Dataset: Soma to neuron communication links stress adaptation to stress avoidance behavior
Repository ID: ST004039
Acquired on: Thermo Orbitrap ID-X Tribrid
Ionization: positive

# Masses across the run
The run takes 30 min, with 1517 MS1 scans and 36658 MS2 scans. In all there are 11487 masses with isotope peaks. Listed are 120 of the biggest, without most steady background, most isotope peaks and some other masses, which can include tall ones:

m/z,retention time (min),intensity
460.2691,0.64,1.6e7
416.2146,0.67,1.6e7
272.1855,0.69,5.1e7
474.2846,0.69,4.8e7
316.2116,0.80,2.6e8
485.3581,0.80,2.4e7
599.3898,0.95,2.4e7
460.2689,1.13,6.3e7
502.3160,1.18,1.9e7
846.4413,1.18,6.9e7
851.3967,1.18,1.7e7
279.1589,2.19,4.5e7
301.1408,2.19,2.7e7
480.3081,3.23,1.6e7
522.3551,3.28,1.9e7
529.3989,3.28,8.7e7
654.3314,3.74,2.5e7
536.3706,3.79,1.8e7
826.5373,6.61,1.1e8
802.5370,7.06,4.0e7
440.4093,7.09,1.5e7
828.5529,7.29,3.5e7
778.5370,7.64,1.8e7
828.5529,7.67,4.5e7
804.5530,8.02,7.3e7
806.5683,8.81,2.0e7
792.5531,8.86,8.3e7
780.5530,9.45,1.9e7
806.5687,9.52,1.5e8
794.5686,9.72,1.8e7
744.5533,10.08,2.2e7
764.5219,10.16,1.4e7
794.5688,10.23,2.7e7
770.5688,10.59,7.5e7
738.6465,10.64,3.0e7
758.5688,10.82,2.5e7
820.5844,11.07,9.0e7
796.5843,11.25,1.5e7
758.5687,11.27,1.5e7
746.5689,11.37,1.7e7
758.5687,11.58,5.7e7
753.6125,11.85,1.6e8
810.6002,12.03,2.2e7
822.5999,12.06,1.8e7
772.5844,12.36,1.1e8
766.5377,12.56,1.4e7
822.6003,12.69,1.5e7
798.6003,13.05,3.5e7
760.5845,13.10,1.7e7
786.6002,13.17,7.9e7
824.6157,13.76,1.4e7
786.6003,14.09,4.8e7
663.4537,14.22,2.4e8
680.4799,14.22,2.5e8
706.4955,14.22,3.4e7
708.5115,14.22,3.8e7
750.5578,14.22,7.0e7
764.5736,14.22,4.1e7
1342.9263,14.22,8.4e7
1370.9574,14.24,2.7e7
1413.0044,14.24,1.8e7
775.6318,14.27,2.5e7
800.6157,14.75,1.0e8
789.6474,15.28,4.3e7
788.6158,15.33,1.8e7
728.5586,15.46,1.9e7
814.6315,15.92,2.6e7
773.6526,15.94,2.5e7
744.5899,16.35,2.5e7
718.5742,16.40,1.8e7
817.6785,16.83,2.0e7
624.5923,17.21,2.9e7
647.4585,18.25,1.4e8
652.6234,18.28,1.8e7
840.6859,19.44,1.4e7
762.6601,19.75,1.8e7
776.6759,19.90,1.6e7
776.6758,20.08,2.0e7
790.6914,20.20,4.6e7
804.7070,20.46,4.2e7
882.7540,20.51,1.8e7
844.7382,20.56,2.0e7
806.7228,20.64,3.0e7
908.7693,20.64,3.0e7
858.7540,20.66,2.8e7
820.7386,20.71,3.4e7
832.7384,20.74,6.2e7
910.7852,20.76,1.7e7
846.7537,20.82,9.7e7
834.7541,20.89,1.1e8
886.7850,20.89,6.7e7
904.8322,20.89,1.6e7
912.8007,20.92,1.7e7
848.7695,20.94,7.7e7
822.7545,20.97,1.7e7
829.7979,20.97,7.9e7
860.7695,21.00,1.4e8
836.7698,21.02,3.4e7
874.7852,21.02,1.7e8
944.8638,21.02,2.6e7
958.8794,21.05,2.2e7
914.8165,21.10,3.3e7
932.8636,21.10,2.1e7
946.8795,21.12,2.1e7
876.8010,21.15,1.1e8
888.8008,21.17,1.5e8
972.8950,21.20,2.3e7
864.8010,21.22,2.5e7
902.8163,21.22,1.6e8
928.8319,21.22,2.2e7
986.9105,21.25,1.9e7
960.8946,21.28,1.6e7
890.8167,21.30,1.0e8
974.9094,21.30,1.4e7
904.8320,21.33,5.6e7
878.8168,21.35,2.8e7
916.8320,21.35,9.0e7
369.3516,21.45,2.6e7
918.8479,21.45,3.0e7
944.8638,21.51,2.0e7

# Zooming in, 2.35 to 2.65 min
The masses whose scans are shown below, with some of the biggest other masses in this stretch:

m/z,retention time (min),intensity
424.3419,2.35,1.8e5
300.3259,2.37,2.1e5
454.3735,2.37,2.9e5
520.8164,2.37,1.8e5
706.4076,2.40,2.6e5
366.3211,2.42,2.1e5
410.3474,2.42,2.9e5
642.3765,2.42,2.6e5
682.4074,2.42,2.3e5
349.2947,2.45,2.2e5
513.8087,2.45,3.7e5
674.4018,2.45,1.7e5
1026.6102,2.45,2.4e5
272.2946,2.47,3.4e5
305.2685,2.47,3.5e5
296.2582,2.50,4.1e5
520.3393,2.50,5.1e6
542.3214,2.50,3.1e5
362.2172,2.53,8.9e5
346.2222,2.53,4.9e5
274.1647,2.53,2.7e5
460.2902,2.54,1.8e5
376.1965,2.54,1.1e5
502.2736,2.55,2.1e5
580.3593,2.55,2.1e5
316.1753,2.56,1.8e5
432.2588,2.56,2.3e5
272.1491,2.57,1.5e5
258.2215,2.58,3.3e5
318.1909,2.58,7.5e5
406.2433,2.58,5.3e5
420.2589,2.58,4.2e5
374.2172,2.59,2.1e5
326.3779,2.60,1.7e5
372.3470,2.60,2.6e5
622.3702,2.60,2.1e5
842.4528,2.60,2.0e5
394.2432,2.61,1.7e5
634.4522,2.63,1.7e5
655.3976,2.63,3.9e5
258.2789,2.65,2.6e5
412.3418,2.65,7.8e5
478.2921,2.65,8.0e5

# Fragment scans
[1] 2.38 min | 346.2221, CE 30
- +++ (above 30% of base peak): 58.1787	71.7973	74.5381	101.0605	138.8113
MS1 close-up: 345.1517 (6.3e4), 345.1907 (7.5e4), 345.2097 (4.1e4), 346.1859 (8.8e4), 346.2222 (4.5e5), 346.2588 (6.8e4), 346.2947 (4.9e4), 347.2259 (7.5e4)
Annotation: Tentative composition C17H32NO6+. This scan alone may not settle the call. Much of the strong signal is not assigned to this ion.

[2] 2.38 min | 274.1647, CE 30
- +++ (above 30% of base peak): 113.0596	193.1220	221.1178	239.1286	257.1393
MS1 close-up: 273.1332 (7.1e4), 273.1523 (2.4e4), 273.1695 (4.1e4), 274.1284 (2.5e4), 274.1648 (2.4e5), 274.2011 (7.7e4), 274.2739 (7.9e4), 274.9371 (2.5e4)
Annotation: Ion formula C13H24NO5+; adduct and structure open.
Fragment ions: 113.0596 = C6H9O2+ | 193.1220 = C12H17O2+ | 221.1178 = C13H17O3+ (2 H2O + NH3 lost)

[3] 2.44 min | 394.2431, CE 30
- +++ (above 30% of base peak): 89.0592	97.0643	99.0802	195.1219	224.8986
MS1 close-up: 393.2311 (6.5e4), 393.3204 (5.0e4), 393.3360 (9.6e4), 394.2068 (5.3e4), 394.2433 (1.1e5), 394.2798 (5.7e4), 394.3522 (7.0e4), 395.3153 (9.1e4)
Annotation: Tentative composition C18H36NO8+. Another ion of the same compound would help confirm this. The spectrum may be mixed.
Fragment ions: 89.0592 = C4H9O2+ | 97.0643 = C6H9O+ | 99.0802 = C6H11O+ | 195.1219 = C8H19O5+

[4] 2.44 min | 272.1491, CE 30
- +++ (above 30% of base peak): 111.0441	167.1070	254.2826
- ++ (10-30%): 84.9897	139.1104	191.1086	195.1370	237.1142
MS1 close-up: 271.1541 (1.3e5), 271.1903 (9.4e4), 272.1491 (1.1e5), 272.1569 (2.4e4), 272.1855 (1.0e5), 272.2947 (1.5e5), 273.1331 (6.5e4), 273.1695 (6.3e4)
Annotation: Ion formula C13H22NO5+; adduct and structure open. This scan alone may not settle the call. The spectrum may be mixed.

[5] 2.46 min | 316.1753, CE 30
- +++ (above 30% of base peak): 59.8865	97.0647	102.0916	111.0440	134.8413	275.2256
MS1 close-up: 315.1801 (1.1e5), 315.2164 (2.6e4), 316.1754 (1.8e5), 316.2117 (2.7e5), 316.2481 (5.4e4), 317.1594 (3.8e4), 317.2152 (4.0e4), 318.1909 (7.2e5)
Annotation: Ion formula C15H26NO6+; adduct and structure open. This scan alone may not settle the call. The spectrum may be mixed.
Fragment ions: 97.0647 = C6H9O+ | 102.0916 = C5H12NO+ | 111.0440 = C6H7O2+

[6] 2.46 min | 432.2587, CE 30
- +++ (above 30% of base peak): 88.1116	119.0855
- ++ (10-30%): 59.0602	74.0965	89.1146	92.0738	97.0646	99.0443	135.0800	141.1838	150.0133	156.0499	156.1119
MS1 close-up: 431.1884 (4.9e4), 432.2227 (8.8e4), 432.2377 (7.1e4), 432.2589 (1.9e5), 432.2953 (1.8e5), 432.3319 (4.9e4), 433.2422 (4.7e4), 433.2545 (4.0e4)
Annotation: Low-mass fragments fit 135.0800 C9H11O+, 119.0855 C9H11+, 99.0443 C5H7O2+, 97.0646 C6H9O+, 88.1116 C5H14N+, 74.0965 C4H12N+, 59.0602 C2H7N2+. The spectrum may be mixed.

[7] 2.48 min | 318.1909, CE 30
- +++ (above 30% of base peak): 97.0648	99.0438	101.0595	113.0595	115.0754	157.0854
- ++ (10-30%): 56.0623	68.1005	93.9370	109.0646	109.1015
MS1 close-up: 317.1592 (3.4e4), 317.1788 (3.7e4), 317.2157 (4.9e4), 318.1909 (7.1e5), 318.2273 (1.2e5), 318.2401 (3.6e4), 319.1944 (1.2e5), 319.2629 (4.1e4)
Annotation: Tentative composition C15H28NO6+.
Fragment ions: 97.0648 = C6H9O+ | 99.0438 = C5H7O2+ | 101.0595 = C5H9O2+ | 109.0646 = C7H9O+ | 109.1015 = C8H13+ | 113.0595 = C6H9O2+ | 115.0754 = C6H11O2+ | 157.0854 = C8H13O3+

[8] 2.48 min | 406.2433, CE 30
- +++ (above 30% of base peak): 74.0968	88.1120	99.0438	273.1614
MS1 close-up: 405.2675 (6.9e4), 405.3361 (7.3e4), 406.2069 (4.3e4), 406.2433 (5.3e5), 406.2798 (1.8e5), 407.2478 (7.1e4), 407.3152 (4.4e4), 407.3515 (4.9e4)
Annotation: Tentative composition C19H36NO8+. This scan alone may not settle the call.
Fragment ions: 74.0968 = C4H12N+ | 88.1120 = C5H14N+ | 99.0438 = C5H7O2+

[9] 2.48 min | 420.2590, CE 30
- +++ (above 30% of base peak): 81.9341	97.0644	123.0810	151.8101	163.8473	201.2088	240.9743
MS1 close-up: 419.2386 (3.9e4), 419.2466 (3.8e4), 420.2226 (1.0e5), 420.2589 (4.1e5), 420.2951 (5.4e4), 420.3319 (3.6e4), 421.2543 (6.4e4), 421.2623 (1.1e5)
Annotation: Tentative composition C20H38NO8+. This scan alone may not settle the call. Much of the strong signal is not assigned to this ion.

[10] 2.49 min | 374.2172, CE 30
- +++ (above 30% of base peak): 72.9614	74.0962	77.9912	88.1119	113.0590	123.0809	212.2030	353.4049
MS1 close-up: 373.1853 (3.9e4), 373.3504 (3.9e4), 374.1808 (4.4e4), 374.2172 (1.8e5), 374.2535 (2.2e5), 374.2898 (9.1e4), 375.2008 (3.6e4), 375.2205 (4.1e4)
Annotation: Tentative composition C18H32NO7+. This scan alone may not settle the call. The spectrum may be mixed.
Fragment ions: 74.0962 = C4H12N+ | 88.1119 = C5H14N+ | 113.0590 = C6H9O2+ | 123.0809 = C8H11O+

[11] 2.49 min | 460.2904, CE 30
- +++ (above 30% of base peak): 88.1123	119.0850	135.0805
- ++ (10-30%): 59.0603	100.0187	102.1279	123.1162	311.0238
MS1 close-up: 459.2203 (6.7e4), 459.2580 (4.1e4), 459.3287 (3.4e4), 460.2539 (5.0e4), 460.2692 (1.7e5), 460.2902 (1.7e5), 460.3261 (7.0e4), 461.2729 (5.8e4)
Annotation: Low-mass fragments fit 135.0805 C9H11O+, 123.1162 C9H15+, 119.0850 C9H11+, 102.1279 C6H16N+, 88.1123 C5H14N+, 59.0603 C2H7N2+. The spectrum may be mixed.

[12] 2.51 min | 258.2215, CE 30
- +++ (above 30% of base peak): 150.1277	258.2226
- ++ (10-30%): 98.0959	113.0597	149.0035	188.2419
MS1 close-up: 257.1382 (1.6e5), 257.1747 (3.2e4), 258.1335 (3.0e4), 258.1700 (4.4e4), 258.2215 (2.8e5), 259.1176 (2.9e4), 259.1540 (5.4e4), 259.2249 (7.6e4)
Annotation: Ion formula C18H28N+; adduct and structure open.
Fragment ions: 98.0959 = C6H12N+ | 150.1277 = C10H16N+ | 258.2226 = C18H28N+ precursor

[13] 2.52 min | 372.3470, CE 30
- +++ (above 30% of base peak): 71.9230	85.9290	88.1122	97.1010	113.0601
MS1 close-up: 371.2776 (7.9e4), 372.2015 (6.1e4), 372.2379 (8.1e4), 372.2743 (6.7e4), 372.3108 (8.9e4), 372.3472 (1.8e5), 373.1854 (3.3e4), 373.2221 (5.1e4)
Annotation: Ion formula C22H46NO3+; adduct and structure open.
Fragment ions: 88.1122 = C5H14N+ | 97.1010 = C7H13+ | 113.0601 = C6H9O2+

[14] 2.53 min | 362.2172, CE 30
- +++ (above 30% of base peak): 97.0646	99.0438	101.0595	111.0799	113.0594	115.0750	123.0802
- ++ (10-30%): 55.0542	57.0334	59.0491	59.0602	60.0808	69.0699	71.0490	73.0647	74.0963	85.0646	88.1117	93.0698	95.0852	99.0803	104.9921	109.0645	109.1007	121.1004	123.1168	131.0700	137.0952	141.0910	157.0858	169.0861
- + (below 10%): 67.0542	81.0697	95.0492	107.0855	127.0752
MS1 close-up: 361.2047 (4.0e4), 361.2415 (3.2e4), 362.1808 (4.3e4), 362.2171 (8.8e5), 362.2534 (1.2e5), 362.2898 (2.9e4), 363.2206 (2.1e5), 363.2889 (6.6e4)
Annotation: Ion formula C17H32NO7+; adduct and structure open.
Fragment ions: 55.0542 = C4H7+ | 57.0334 = C3H5O+ | 59.0491 = C3H7O+ | 67.0542 = C5H7+ | 69.0699 = C5H9+ | 71.0490 = C4H7O+ | 73.0647 = C4H9O+ | 81.0697 = C6H9+ | 85.0646 = C5H9O+ | 93.0698 = C7H9+ | 95.0492 = C6H7O+ | 95.0852 = C7H11+ | 97.0646 = C6H9O+ | 99.0438 = C5H7O2+ | 99.0803 = C6H11O+ | 101.0595 = C5H9O2+ | 107.0855 = C8H11+ | 109.0645 = C7H9O+ | 109.1007 = C8H13+ | 111.0799 = C7H11O+ | 113.0594 = C6H9O2+ | 115.0750 = C6H11O2+ | 121.1004 = C9H13+ | 123.0802 = C8H11O+ | 123.1168 = C9H15+ | 127.0752 = C7H11O2+ | 131.0700 = C6H11O3+ | 137.0952 = C9H13O+ | 141.0910 = C8H13O2+ | 157.0858 = C8H13O3+ | 169.0861 = C9H13O3+

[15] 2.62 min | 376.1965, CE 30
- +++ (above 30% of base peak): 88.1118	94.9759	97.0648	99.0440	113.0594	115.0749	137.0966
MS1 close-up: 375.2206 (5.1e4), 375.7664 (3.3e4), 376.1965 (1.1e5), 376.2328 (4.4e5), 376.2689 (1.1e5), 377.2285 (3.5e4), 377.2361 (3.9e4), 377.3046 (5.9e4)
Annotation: Tentative composition C17H30NO8+. The spectrum may be mixed.
Fragment ions: 97.0648 = C6H9O+ | 99.0440 = C5H7O2+ | 113.0594 = C6H9O2+ | 115.0749 = C6H11O2+ | 137.0966 = C9H13O+

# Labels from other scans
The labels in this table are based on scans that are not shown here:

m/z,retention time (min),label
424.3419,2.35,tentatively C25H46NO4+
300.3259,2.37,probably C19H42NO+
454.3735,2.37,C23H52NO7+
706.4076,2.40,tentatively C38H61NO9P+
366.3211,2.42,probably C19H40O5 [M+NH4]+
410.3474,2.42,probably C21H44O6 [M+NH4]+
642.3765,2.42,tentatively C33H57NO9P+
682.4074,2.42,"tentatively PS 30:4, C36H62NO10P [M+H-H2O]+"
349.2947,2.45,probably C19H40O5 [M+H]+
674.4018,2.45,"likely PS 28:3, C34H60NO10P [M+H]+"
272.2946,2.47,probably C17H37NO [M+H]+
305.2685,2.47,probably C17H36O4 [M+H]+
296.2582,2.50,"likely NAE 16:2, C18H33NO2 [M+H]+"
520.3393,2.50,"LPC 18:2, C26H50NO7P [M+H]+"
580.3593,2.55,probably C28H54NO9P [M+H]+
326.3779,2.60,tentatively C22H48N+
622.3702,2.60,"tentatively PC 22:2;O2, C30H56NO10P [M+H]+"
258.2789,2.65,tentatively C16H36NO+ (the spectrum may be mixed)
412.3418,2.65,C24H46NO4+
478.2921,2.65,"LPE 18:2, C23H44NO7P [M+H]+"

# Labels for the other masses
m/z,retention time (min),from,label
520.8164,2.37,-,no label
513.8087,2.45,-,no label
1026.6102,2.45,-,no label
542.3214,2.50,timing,probably [M+Na]+ of the molecule that gives 520.3393 (LPC 18:2)
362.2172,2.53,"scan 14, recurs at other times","C17H32NO7+ (perhaps background, or a peak's tail)"
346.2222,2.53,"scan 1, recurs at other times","tentatively C17H32NO6+ (the spectrum may be mixed) (perhaps background, or a peak's tail)"
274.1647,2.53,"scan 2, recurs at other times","C13H24NO5+ (perhaps background, or a peak's tail)"
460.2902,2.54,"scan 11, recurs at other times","no label (perhaps background, or a peak's tail)"
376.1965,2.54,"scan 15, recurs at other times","tentatively C17H30NO8+ (the spectrum may be mixed) (perhaps background, or a peak's tail)"
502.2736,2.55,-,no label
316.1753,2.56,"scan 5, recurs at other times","probably C15H26NO6+ (the spectrum may be mixed) (perhaps background, or a peak's tail)"
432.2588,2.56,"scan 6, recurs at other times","no label (perhaps background, or a peak's tail)"
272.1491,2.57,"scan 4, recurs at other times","probably C13H22NO5+ (the spectrum may be mixed) (perhaps background, or a peak's tail)"
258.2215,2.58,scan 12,C18H28N+
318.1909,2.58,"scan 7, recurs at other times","tentatively C15H28NO6+ (perhaps background, or a peak's tail)"
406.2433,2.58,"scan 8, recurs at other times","tentatively C19H36NO8+ (perhaps background, or a peak's tail)"
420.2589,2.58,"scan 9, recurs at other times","tentatively C20H38NO8+ (the spectrum may be mixed) (perhaps background, or a peak's tail)"
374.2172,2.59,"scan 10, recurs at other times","tentatively C18H32NO7+ (the spectrum may be mixed) (perhaps background, or a peak's tail)"
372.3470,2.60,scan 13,C22H46NO3+
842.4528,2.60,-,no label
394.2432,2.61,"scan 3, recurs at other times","tentatively C18H36NO8+ (the spectrum may be mixed) (perhaps background, or a peak's tail)"
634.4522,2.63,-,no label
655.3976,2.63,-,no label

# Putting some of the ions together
- At 2.50 min, 2 masses probably come from one molecule, LPC 18:2 (C26H50NO7P): 520.3393 [M+H]+ and 542.3214 [M+Na]+.